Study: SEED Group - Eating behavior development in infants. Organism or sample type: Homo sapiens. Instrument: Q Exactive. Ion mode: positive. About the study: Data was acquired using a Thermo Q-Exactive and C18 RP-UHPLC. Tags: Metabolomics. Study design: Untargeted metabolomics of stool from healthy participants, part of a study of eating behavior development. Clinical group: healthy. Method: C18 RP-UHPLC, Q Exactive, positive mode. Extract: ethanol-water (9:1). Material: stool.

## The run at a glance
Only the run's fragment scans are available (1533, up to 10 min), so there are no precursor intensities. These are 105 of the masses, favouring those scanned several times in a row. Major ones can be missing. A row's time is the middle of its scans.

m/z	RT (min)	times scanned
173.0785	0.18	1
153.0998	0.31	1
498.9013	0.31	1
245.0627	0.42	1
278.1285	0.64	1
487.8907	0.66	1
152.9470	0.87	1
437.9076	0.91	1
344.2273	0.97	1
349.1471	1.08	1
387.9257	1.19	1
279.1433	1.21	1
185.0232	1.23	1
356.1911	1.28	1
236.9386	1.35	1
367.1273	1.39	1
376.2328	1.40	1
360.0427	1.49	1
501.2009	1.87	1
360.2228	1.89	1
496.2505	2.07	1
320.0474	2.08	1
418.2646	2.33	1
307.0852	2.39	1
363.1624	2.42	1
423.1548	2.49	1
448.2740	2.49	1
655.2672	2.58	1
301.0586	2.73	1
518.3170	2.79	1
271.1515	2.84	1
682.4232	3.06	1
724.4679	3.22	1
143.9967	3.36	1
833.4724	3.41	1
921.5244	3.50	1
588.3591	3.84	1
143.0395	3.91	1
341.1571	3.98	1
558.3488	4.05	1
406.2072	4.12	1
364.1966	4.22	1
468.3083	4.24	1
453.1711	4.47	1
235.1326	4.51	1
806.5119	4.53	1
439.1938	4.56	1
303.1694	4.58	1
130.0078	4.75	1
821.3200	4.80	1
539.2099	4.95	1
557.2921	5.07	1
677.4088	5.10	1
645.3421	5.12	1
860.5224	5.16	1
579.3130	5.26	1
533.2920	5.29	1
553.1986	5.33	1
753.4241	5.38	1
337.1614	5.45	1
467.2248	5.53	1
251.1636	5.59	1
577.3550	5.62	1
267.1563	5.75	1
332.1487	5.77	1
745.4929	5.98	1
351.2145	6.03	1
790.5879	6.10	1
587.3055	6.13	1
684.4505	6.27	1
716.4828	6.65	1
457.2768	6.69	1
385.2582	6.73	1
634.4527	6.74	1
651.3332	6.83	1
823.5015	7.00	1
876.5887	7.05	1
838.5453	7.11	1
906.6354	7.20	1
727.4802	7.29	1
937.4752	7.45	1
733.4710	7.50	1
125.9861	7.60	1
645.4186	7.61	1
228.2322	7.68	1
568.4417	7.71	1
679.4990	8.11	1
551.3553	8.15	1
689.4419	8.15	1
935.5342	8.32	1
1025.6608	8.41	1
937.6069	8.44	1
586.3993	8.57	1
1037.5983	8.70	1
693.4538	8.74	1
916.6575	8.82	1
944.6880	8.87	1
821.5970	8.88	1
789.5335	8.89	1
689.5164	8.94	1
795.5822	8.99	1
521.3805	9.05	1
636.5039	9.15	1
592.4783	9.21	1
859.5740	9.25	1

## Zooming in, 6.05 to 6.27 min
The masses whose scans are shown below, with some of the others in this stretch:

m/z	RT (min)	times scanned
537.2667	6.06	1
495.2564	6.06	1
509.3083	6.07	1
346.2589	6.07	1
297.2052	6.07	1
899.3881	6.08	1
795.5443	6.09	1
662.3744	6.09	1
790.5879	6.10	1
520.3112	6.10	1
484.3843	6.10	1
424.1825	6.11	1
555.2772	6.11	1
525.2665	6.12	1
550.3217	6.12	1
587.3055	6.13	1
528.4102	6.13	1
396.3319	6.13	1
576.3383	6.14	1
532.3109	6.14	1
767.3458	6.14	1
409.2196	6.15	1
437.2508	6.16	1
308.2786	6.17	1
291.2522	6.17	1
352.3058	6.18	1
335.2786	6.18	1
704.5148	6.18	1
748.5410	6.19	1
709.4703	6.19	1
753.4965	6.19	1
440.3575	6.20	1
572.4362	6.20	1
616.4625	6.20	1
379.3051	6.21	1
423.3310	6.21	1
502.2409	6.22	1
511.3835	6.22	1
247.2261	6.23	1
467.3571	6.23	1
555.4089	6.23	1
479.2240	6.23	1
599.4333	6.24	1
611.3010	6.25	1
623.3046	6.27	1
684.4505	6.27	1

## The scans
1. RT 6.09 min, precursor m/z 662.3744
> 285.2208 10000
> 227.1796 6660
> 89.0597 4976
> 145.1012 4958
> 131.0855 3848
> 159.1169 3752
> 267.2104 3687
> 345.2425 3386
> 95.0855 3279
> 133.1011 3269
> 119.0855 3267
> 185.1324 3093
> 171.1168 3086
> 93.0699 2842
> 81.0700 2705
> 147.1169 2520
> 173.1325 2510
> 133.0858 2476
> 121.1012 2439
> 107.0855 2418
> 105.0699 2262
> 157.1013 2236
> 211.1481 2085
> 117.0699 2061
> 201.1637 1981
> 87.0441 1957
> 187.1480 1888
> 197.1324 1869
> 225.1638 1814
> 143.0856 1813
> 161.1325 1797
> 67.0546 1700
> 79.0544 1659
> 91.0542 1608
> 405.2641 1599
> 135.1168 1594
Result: Ion C32H56NO13+, likely [M+NH4]+ of C32H52O13; structure open. (p = 0.91).
Peak assignments:
405.2641: C24H37O5+
345.2425: C22H33O3+
285.2208: C20H29O+
267.2104: C20H27+
227.1796: C17H23+
225.1638: C17H21+
211.1481: C16H19+
201.1637: C15H21+
197.1324: C15H17+
187.1480: C14H19+
185.1324: C14H17+
173.1325: C13H17+
171.1168: C13H15+
161.1325: C12H17+
159.1169: C12H15+
157.1013: C12H13+
147.1169: C11H15+
145.1012: C11H13+
143.0856: C11H11+
135.1168: C10H15+
131.0855: C10H11+
121.1012: C9H13+
119.0855: C9H11+
117.0699: C9H9+
107.0855: C8H11+
105.0699: C8H9+
95.0855: C7H11+
93.0699: C7H9+
91.0542: C7H7+
89.0597: C4H9O2+
87.0441: C4H7O2+
81.0700: C6H9+
79.0544: C6H7+
67.0546: C5H7+

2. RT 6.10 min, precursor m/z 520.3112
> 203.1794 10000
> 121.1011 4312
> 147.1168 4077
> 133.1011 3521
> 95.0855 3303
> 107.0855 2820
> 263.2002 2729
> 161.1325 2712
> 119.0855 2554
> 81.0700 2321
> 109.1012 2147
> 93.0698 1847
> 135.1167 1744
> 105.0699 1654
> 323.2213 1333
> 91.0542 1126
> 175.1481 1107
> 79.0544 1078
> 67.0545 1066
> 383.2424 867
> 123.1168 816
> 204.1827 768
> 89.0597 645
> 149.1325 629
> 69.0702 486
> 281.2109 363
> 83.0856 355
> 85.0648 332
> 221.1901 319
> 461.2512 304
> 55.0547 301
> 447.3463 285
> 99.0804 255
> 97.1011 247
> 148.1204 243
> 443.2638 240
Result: Level 4: C25H42O10 | [M+NH4]+.
Peak assignments:
383.2424: C21H35O6+
323.2213: C19H31O4+
263.2002: C17H27O2+
203.1794: C15H23+
175.1481: C13H19+
161.1325: C12H17+
149.1325: C11H17+
147.1168: C11H15+
135.1167: C10H15+
123.1168: C9H15+
121.1011: C9H13+
119.0855: C9H11+
109.1012: C8H13+
107.0855: C8H11+
105.0699: C8H9+
95.0855: C7H11+
93.0698: C7H9+
91.0542: C7H7+
89.0597: C4H9O2+
81.0700: C6H9+
79.0544: C6H7+
69.0702: C5H9+
67.0545: C5H7+

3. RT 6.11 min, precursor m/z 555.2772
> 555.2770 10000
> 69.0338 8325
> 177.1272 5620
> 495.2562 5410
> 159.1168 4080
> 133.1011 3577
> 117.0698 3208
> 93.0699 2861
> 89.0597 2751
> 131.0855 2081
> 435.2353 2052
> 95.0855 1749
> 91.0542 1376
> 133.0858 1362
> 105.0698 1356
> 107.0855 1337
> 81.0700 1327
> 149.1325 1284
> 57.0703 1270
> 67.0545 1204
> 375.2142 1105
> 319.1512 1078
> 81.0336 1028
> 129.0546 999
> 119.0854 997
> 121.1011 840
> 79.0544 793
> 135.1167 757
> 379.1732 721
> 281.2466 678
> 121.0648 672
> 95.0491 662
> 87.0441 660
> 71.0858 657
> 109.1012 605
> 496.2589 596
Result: The ion is C26H44NaO11+. This ion alone may not settle the call. (p = 0.91).
Peak assignments:
555.2770: precursor
495.2562: C24H40NaO9+ (C2H4O2 lost)
435.2353: C22H36NaO7+
379.1732: C18H28NaO7+
375.2142: C20H32NaO5+
319.1512: C16H24NaO5+
281.2466: C18H33O2+
177.1272: C12H17O+
159.1168: C12H15+
149.1325: C11H17+
135.1167: C10H15+
131.0855: C10H11+
129.0546: C6H9O3+
121.1011: C9H13+
121.0648: C8H9O+
119.0854: C9H11+
117.0698: C9H9+
109.1012: C8H13+
107.0855: C8H11+
105.0698: C8H9+
95.0855: C7H11+
95.0491: C6H7O+
93.0699: C7H9+
91.0542: C7H7+
89.0597: C4H9O2+
87.0441: C4H7O2+
81.0700: C6H9+
81.0336: C5H5O+
79.0544: C6H7+
71.0858: C5H11+
69.0338: C4H5O+
67.0545: C5H7+
57.0703: C4H9+

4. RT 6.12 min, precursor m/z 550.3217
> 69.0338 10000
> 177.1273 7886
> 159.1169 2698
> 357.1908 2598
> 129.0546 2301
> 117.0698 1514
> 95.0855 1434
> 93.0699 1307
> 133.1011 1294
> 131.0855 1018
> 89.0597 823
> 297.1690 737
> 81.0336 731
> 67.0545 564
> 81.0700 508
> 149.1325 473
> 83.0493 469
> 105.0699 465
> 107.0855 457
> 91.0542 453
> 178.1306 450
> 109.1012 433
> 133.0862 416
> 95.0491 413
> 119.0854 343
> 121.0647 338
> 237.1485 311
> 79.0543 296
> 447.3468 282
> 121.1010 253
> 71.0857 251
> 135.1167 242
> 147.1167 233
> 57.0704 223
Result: Ion C26H48NO11+, likely [M+NH4]+ of C26H44O11; structure open. (p = 0.94). Likely class: Carboxylic acids and derivatives.
Peak assignments:
357.1908: C18H29O7+
297.1690: C16H25O5+
177.1273: C12H17O+
159.1169: C12H15+
149.1325: C11H17+
131.0855: C10H11+
129.0546: C6H9O3+
117.0698: C9H9+
109.1012: C8H13+
107.0855: C8H11+
105.0699: C8H9+
95.0855: C7H11+
95.0491: C6H7O+
93.0699: C7H9+
91.0542: C7H7+
89.0597: C4H9O2+
83.0493: C5H7O+
81.0700: C6H9+
81.0336: C5H5O+
69.0338: C4H5O+
67.0545: C5H7+

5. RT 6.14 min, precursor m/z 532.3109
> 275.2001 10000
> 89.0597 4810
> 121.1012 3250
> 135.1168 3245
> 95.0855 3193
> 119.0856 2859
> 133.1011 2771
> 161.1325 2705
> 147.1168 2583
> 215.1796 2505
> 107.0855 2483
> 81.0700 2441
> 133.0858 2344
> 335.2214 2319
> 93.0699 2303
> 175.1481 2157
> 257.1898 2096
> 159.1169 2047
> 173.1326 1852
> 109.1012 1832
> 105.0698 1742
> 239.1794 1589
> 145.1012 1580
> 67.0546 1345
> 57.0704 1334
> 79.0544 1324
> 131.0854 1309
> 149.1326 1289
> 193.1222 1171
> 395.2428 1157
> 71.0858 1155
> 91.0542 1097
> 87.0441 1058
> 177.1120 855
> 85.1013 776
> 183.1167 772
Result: Ion C26H46NO10+, likely [M+NH4]+ of C26H42O10; structure open. (p = 0.93).
Peak assignments:
395.2428: C22H35O6+
335.2214: C20H31O4+
275.2001: C18H27O2+
257.1898: C18H25O+
239.1794: C18H23+
215.1796: C16H23+
193.1222: C12H17O2+
183.1167: C14H15+
177.1120: C8H17O4+
175.1481: C13H19+
173.1326: C13H17+
161.1325: C12H17+
159.1169: C12H15+
149.1326: C11H17+
147.1168: C11H15+
145.1012: C11H13+
135.1168: C10H15+
131.0854: C10H11+
121.1012: C9H13+
119.0856: C9H11+
109.1012: C8H13+
107.0855: C8H11+
105.0698: C8H9+
95.0855: C7H11+
93.0699: C7H9+
91.0542: C7H7+
89.0597: C4H9O2+
87.0441: C4H7O2+
85.1013: C6H13+
81.0700: C6H9+
79.0544: C6H7+
71.0858: C5H11+
67.0546: C5H7+
57.0704: C4H9+

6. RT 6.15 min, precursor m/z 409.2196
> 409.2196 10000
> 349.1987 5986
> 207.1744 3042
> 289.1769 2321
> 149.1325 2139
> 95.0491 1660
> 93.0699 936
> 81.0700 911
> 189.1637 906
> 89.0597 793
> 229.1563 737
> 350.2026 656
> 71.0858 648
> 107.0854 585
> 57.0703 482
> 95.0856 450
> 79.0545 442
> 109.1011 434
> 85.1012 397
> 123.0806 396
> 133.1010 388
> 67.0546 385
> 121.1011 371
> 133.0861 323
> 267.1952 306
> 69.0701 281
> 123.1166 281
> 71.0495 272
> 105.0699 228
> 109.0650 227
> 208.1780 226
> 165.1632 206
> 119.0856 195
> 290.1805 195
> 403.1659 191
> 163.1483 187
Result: Ion C20H34NaO7+, likely [M+Na]+ of C20H34O7; structure open. (p = 0.98).
Peak assignments:
409.2196: precursor
349.1987: C18H30NaO5+ (C2H4O2 lost)
289.1769: C16H26NaO3+
267.1952: C16H27O3+
229.1563: C14H22NaO+
207.1744: C14H23O+
189.1637: C14H21+
149.1325: C11H17+
123.1166: C9H15+
123.0806: C8H11O+
121.1011: C9H13+
109.1011: C8H13+
107.0854: C8H11+
95.0856: C7H11+
95.0491: C6H7O+
93.0699: C7H9+
89.0597: C4H9O2+
85.1012: C6H13+
81.0700: C6H9+
79.0545: C6H7+
71.0858: C5H11+
71.0495: C4H7O+
69.0701: C5H9+
67.0546: C5H7+
57.0703: C4H9+

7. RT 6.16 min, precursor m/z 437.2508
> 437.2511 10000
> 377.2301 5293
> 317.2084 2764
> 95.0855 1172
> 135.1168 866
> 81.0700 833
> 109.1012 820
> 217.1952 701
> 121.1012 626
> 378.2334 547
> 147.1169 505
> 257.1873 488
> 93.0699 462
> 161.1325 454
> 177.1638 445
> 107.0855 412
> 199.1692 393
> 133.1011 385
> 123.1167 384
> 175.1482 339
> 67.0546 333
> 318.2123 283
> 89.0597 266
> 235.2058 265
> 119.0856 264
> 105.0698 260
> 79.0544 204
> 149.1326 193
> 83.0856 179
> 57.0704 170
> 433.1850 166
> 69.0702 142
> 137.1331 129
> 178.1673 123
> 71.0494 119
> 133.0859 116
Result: Ion C22H38NaO7+, likely [M+Na]+ of C22H38O7; structure open. (p = 0.97).
Peak assignments:
437.2511: precursor
377.2301: C20H34NaO5+ (C2H4O2 lost)
317.2084: C18H30NaO3+
257.1873: C16H26NaO+
235.2058: C16H27O+
217.1952: C16H25+
199.1692: C12H23O2+
177.1638: C13H21+
175.1482: C13H19+
161.1325: C12H17+
147.1169: C11H15+
135.1168: C10H15+
123.1167: C9H15+
121.1012: C9H13+
119.0856: C9H11+
109.1012: C8H13+
107.0855: C8H11+
105.0698: C8H9+
95.0855: C7H11+
93.0699: C7H9+
89.0597: C4H9O2+
81.0700: C6H9+
67.0546: C5H7+

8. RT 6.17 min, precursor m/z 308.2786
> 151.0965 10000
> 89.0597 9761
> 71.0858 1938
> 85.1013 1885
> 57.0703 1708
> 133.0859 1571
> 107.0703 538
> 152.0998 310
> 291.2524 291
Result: Ion C16H38NO4+, likely [M+NH4]+ of C16H34O4; structure open. (p = 0.97). Likely class: Organooxygen compounds.
Possible structures for C16H34O4 [M+NH4]+ (probability):
2-[2-(2-decoxyethoxy)ethoxy]ethanol, CCCCCCCCCCOCCOCCOCCO, p=0.49
2-[2-[2-(8-methylnonoxy)ethoxy]ethoxy]ethanol, CC(C)CCCCCCCOCCOCCOCCO, p=0.14
2-[2-[2-(3-methylnonoxy)ethoxy]ethoxy]ethanol, CCCCCCC(C)CCOCCOCCOCCO, p=0.06
2-[2-[2-(7-methylnonoxy)ethoxy]ethoxy]ethanol, CCC(C)CCCCCCOCCOCCOCCO, p=0.04
other, p=0.27
Peak assignments:
151.0965: C6H15O4+
107.0703: C4H11O3+
85.1013: C6H13+
71.0858: C5H11+
57.0703: C4H9+

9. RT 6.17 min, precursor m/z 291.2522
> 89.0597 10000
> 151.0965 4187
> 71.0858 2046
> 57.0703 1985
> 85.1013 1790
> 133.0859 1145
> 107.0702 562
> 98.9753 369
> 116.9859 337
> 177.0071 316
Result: Appears at about the same time as scan 8, and together they fit one molecule, C16H34O4, as [M+NH4]+ there and [M+H]+ here. [M+H]+ of C16H34O4; a weak lead is 2-[2-(2-decoxyethoxy)ethoxy]ethanol, CCCCCCCCCCOCCOCCOCCO or something close to it. (p = 0.70).
Peak assignments:
151.0965: C6H15O4+
107.0702: C4H11O3+
85.1013: C6H13+
71.0858: C5H11+
57.0703: C4H9+

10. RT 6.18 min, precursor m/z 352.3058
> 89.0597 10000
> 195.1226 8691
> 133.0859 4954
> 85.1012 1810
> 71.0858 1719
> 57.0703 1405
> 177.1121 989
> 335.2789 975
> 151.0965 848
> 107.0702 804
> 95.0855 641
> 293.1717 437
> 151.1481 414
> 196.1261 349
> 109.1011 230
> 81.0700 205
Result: Ion C18H42NO5+, likely [M+NH4]+ of C18H38O5; structure open. (p = 0.96). Likely class: Organooxygen compounds.
Possible structures for C18H38O5 [M+NH4]+ (probability):
2-[2-[2-(2-decoxyethoxy)ethoxy]ethoxy]ethanol, CCCCCCCCCCOCCOCCOCCOCCO, p=0.37
2-[2-[2-[2-(8-methylnonoxy)ethoxy]ethoxy]ethoxy]ethanol, CC(C)CCCCCCCOCCOCCOCCOCCO, p=0.05
other, p=0.58
Peak assignments:
335.2789: C18H39O5+ (NH3 lost)
195.1226: C8H19O5+
151.1481: C11H19+
151.0965: C6H15O4+
107.0702: C4H11O3+
95.0855: C7H11+
85.1012: C6H13+
71.0858: C5H11+
57.0703: C4H9+

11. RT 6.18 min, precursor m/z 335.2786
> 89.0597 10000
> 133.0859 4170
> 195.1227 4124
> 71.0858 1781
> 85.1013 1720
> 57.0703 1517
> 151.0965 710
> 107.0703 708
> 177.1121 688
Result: Comes out with scan 10, and the two masses fit one molecule, C18H38O5, as [M+NH4]+ there and [M+H]+ here. [M+H]+ of C18H38O5; a weak lead is 2-[2-[2-(2-decoxyethoxy)ethoxy]ethoxy]ethanol, CCCCCCCCCCOCCOCCOCCOCCO or something close to it. (p = 0.70).
Peak assignments:
195.1227: C8H19O5+
151.0965: C6H15O4+
107.0703: C4H11O3+
85.1013: C6H13+
71.0858: C5H11+
57.0703: C4H9+

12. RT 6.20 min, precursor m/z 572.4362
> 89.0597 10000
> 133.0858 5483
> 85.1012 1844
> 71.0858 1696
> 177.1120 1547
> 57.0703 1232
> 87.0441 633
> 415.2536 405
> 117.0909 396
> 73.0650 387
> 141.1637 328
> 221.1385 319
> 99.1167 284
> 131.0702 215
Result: [M+NH4]+ of C28H58O10; a weak lead is CCCCCCCCCCOCCOCCOCCOCCOCCOCCOCCOCCOCCO or something close to it. (p = 0.54). Likely class: Organooxygen compounds.
Peak assignments:
415.2536: C18H39O10+
177.1120: C8H17O4+
89.0597: C4H9O2+
87.0441: C4H7O2+
85.1012: C6H13+
71.0858: C5H11+
57.0703: C4H9+

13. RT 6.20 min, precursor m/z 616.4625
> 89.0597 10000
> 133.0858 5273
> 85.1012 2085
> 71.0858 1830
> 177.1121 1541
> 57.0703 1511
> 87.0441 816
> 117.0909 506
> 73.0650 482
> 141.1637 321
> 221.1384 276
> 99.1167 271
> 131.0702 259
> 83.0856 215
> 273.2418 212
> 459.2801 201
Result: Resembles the [M+NH4]+ spectrum of Polidocanol (CCCCCCCCCCCCOCCOCCOCCOCCOCCOCCOCCOCCOCCO, m/z 600.4681); the precursor differs by +O. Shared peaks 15, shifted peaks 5. Ion C30H66NO11+, neutral C30H62O11. Probably an extra oxygen (hydroxylated or oxidized form); the site is not known. The scaffold is a hypothesis.
Peak assignments:
273.2418: C16H33O3+
221.1384: C10H21O5+
177.1121: C8H17O4+
131.0702: C6H11O3+
117.0909: C6H13O2+
99.1167: C7H15+
89.0597: C4H9O2+
87.0441: C4H7O2+
85.1012: C6H13+
83.0856: C6H11+
73.0650: C4H9O+
71.0858: C5H11+
57.0703: C4H9+

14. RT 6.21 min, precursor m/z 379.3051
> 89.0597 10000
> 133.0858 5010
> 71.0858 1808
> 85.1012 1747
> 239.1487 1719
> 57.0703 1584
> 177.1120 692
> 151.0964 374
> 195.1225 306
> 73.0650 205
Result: [M+H]+ of C20H42O6; a weak lead is 2-[2-[2-[2-(2-decoxyethoxy)ethoxy]ethoxy]ethoxy]ethanol, CCCCCCCCCCOCCOCCOCCOCCOCCO or something close to it. (p = 0.63).
Peak assignments:
239.1487: C10H23O6+
177.1120: C8H17O4+
89.0597: C4H9O2+
85.1012: C6H13+
71.0858: C5H11+
57.0703: C4H9+

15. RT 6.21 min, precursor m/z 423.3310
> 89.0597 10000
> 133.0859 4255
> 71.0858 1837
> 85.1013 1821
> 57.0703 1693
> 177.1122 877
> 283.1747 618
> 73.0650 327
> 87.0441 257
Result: [M+H]+ of C22H46O7; a weak lead is CCCCCCCCCCOCCOCCOCCOCCOCCOCCO or something close to it. (p = 0.60). Likely class: Organooxygen compounds.
Peak assignments:
283.1747: C12H27O7+
177.1122: C8H17O4+
89.0597: C4H9O2+
85.1013: C6H13+
71.0858: C5H11+
57.0703: C4H9+

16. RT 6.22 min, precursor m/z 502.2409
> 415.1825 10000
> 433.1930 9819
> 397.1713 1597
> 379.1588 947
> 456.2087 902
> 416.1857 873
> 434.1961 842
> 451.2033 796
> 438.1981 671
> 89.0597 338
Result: Tentative formulas, best first: C20H41NO11P+ 0.23.

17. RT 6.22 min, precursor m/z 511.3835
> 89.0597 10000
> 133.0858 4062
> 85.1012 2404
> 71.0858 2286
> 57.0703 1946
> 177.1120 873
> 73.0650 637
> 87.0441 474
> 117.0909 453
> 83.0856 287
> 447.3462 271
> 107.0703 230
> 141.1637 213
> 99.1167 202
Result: [M+H]+ of C26H54O9; a weak lead is CCCCCCCCCCOCCOCCOCCOCCOCCOCCOCCOCCO or something close to it. (p = 0.62). Likely class: Organooxygen compounds.
Peak assignments:
177.1120: C8H17O4+
117.0909: C6H13O2+
89.0597: C4H9O2+
87.0441: C4H7O2+
85.1012: C6H13+
73.0650: C4H9O+
71.0858: C5H11+
57.0703: C4H9+

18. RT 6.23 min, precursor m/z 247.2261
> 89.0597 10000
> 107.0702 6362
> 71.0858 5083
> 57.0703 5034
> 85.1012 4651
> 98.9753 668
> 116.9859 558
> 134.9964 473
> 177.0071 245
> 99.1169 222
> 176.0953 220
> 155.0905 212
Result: [M+H]+ of C14H30O3; a weak lead is 2-(2-decoxyethoxy)ethanol, CCCCCCCCCCOCCOCCO or something close to it. (p = 0.69). Likely class: Organooxygen compounds.
Peak assignments:
107.0702: C4H11O3+
85.1012: C6H13+
71.0858: C5H11+
57.0703: C4H9+

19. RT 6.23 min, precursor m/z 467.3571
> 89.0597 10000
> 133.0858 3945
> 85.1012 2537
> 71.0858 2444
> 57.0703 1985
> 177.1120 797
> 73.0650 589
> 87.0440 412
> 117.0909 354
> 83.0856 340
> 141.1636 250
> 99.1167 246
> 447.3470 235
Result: [M+H]+ of C24H50O8; a weak lead is CCCCCCCCCCOCCOCCOCCOCCOCCOCCOCCO or something close to it. (p = 0.56). Likely class: Organooxygen compounds.
Peak assignments:
177.1120: C8H17O4+
89.0597: C4H9O2+
87.0440: C4H7O2+
85.1012: C6H13+
73.0650: C4H9O+
71.0858: C5H11+
57.0703: C4H9+

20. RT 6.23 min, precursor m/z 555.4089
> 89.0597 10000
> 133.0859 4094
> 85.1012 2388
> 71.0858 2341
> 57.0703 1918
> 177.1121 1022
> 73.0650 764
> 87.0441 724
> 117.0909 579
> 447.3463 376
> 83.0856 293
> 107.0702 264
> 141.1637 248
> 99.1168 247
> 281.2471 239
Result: Appears at about the same time as scan 12, and together they fit one molecule, C28H58O10, as [M+NH4]+ there and [M+H]+ here. [M+H]+ of C28H58O10; a weak lead is CCCCCCCCCCOCCOCCOCCOCCOCCOCCOCCOCCOCCO or something close to it. (p = 0.53). Likely class: Organooxygen compounds.
Peak assignments:
177.1121: C8H17O4+
117.0909: C6H13O2+
89.0597: C4H9O2+
87.0441: C4H7O2+
85.1012: C6H13+
73.0650: C4H9O+
71.0858: C5H11+
57.0703: C4H9+

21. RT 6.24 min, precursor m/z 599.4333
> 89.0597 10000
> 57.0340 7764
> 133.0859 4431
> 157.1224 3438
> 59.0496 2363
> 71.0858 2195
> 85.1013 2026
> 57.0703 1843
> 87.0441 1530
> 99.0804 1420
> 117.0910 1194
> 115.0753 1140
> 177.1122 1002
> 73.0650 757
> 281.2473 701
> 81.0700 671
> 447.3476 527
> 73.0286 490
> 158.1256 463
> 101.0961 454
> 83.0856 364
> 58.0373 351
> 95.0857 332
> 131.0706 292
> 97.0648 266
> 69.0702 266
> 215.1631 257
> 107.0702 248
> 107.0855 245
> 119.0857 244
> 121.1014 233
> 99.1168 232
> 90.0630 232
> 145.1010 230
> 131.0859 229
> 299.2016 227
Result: [M+H]+ of C30H62O11; a weak lead is CCCCCCCCCCOCCOCCOCCOCCOCCOCCOCCOCCOCCOCCO or something close to it. (p = 0.53).
Peak assignments:
281.2473: C18H33O2+
177.1122: C8H17O4+
157.1224: C9H17O2+
117.0910: C6H13O2+
115.0753: C6H11O2+
101.0961: C6H13O+
99.0804: C6H11O+
89.0597: C4H9O2+
87.0441: C4H7O2+
85.1013: C6H13+
81.0700: C6H9+
73.0650: C4H9O+
73.0286: C3H5O2+
71.0858: C5H11+
59.0496: C3H7O+
57.0703: C4H9+
57.0340: C3H5O+

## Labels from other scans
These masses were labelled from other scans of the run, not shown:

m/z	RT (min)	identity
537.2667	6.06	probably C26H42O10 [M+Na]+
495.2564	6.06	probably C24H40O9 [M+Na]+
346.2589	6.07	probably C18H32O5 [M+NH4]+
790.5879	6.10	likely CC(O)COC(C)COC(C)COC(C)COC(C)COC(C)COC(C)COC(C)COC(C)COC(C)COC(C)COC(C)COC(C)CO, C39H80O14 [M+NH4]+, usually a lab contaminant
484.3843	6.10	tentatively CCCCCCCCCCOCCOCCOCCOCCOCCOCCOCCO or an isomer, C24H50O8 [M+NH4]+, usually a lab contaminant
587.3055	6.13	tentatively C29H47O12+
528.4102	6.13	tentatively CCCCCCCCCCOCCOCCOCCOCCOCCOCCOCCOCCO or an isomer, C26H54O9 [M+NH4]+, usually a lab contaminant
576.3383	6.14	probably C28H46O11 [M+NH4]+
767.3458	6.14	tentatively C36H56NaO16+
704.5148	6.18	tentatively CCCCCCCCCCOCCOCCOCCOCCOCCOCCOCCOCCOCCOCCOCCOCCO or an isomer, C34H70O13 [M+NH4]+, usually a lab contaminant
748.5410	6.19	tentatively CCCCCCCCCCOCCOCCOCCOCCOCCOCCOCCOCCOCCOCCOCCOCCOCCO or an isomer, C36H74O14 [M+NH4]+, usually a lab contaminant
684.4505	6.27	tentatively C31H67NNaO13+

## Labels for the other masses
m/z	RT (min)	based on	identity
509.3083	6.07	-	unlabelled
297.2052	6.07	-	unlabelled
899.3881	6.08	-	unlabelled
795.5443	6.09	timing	probably [M+Na]+ of the molecule that gives 790.5879 (C39H80O14), usually a lab contaminant
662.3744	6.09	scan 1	probably C32H52O13 [M+NH4]+
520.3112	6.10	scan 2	probably C25H42O10 [M+NH4]+
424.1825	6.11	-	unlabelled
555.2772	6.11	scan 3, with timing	probably [M+Na]+ of the molecule that gives 550.3217 (C26H44O11)
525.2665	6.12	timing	probably [M+Na]+ of the molecule that gives 520.3112 (C25H42O10)
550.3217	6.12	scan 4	probably C26H44O11 [M+NH4]+
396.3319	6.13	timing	probably [M+NH4]+ of the molecule that gives 379.3051 (C20H42O6), usually a lab contaminant
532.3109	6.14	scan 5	probably C26H42O10 [M+NH4]+
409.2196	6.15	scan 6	probably C20H34O7 [M+Na]+
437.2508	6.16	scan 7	probably C22H38O7 [M+Na]+
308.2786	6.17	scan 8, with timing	probably [M+NH4]+ of the molecule that gives 291.2522 (tentatively 2-[2-(2-decoxyethoxy)ethoxy]ethanol or an isomer), usually a lab contaminant
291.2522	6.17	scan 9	tentatively 2-[2-(2-decoxyethoxy)ethoxy]ethanol or an isomer, C16H34O4 [M+H]+, usually a lab contaminant
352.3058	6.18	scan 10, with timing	probably [M+NH4]+ of the molecule that gives 335.2786 (C18H38O5), usually a lab contaminant
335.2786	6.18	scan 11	tentatively 2-[2-[2-(2-decoxyethoxy)ethoxy]ethoxy]ethanol or an isomer, C18H38O5 [M+H]+, usually a lab contaminant
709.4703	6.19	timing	probably [M+Na]+ of the molecule that gives 704.5148 (C34H70O13), usually a lab contaminant
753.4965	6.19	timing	probably [M+Na]+ of the molecule that gives 748.5410 (C36H74O14), usually a lab contaminant
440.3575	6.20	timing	probably [M+NH4]+ of the molecule that gives 423.3310 (tentatively CCCCCCCCCCOCCOCCOCCOCCOCCOCCO or an isomer), usually a lab contaminant
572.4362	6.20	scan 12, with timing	probably [M+NH4]+ of the molecule that gives 555.4089 (tentatively CCCCCCCCCCOCCOCCOCCOCCOCCOCCOCCOCCOCCO or an isomer), usually a lab contaminant
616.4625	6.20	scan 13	probably C30H62O11 [M+NH4]+, in a PEG-type series, so probably a contaminant
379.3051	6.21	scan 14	tentatively 2-[2-[2-[2-(2-decoxyethoxy)ethoxy]ethoxy]ethoxy]ethanol or an isomer, C20H42O6 [M+H]+, usually a lab contaminant
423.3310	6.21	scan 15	tentatively CCCCCCCCCCOCCOCCOCCOCCOCCOCCO or an isomer, C22H46O7 [M+H]+, usually a lab contaminant
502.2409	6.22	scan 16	unlabelled
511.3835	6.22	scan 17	tentatively CCCCCCCCCCOCCOCCOCCOCCOCCOCCOCCOCCO or an isomer, C26H54O9 [M+H]+, usually a lab contaminant
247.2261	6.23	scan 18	tentatively 2-(2-decoxyethoxy)ethanol or an isomer, C14H30O3 [M+H]+, usually a lab contaminant
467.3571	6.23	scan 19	tentatively CCCCCCCCCCOCCOCCOCCOCCOCCOCCOCCO or an isomer, C24H50O8 [M+H]+, usually a lab contaminant
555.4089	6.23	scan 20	tentatively CCCCCCCCCCOCCOCCOCCOCCOCCOCCOCCOCCOCCO or an isomer, C28H58O10 [M+H]+, usually a lab contaminant
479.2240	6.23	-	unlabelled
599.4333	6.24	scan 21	tentatively CCCCCCCCCCOCCOCCOCCOCCOCCOCCOCCOCCOCCOCCO or an isomer, C30H62O11 [M+H]+, usually a lab contaminant
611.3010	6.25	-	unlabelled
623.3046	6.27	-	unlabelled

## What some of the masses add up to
- At 6.10 min, 2 masses probably come from one molecule, likely CC(O)COC(C)COC(C)COC(C)COC(C)COC(C)COC(C)COC(C)COC(C)COC(C)COC(C)COC(C)COC(C)CO (C39H80O14), usually a lab contaminant: 790.5879 [M+NH4]+ and 795.5443 [M+Na]+.
- At 6.10 min, 2 masses probably come from one molecule, C25H42O10: 520.3112 [M+NH4]+ and 525.2665 [M+Na]+.
- At 6.12 min, 2 masses probably come from one molecule, C26H44O11: 550.3217 [M+NH4]+ and 555.2772 [M+Na]+.
- At 6.17 min, 2 masses probably come from one molecule, tentatively 2-[2-(2-decoxyethoxy)ethoxy]ethanol or an isomer (C16H34O4), usually a lab contaminant: 291.2522 [M+H]+ and 308.2786 [M+NH4]+.
- At 6.18 min, 2 masses probably come from one molecule, tentatively 2-[2-[2-(2-decoxyethoxy)ethoxy]ethoxy]ethanol or an isomer (C18H38O5), usually a lab contaminant: 335.2786 [M+H]+ and 352.3058 [M+NH4]+.
- At 6.18 min, 2 masses probably come from one molecule, tentatively CCCCCCCCCCOCCOCCOCCOCCOCCOCCOCCOCCOCCOCCOCCOCCO or an isomer (C34H70O13), usually a lab contaminant: 704.5148 [M+NH4]+ and 709.4703 [M+Na]+.
- At 6.19 min, 2 masses probably come from one molecule, tentatively CCCCCCCCCCOCCOCCOCCOCCOCCOCCOCCOCCOCCOCCOCCOCCOCCO or an isomer (C36H74O14), usually a lab contaminant: 748.5410 [M+NH4]+ and 753.4965 [M+Na]+.
- At 6.21 min, 2 masses probably come from one molecule, tentatively 2-[2-[2-[2-(2-decoxyethoxy)ethoxy]ethoxy]ethoxy]ethanol or an isomer (C20H42O6), usually a lab contaminant: 379.3051 [M+H]+ and 396.3319 [M+NH4]+.
- At 6.21 min, 2 masses probably come from one molecule, tentatively CCCCCCCCCCOCCOCCOCCOCCOCCOCCO or an isomer (C22H46O7), usually a lab contaminant: 423.3310 [M+H]+ and 440.3575 [M+NH4]+.
- At 6.23 min, 2 masses probably come from one molecule, tentatively CCCCCCCCCCOCCOCCOCCOCCOCCOCCOCCOCCOCCO or an isomer (C28H58O10), usually a lab contaminant: 555.4089 [M+H]+ and 572.4362 [M+NH4]+.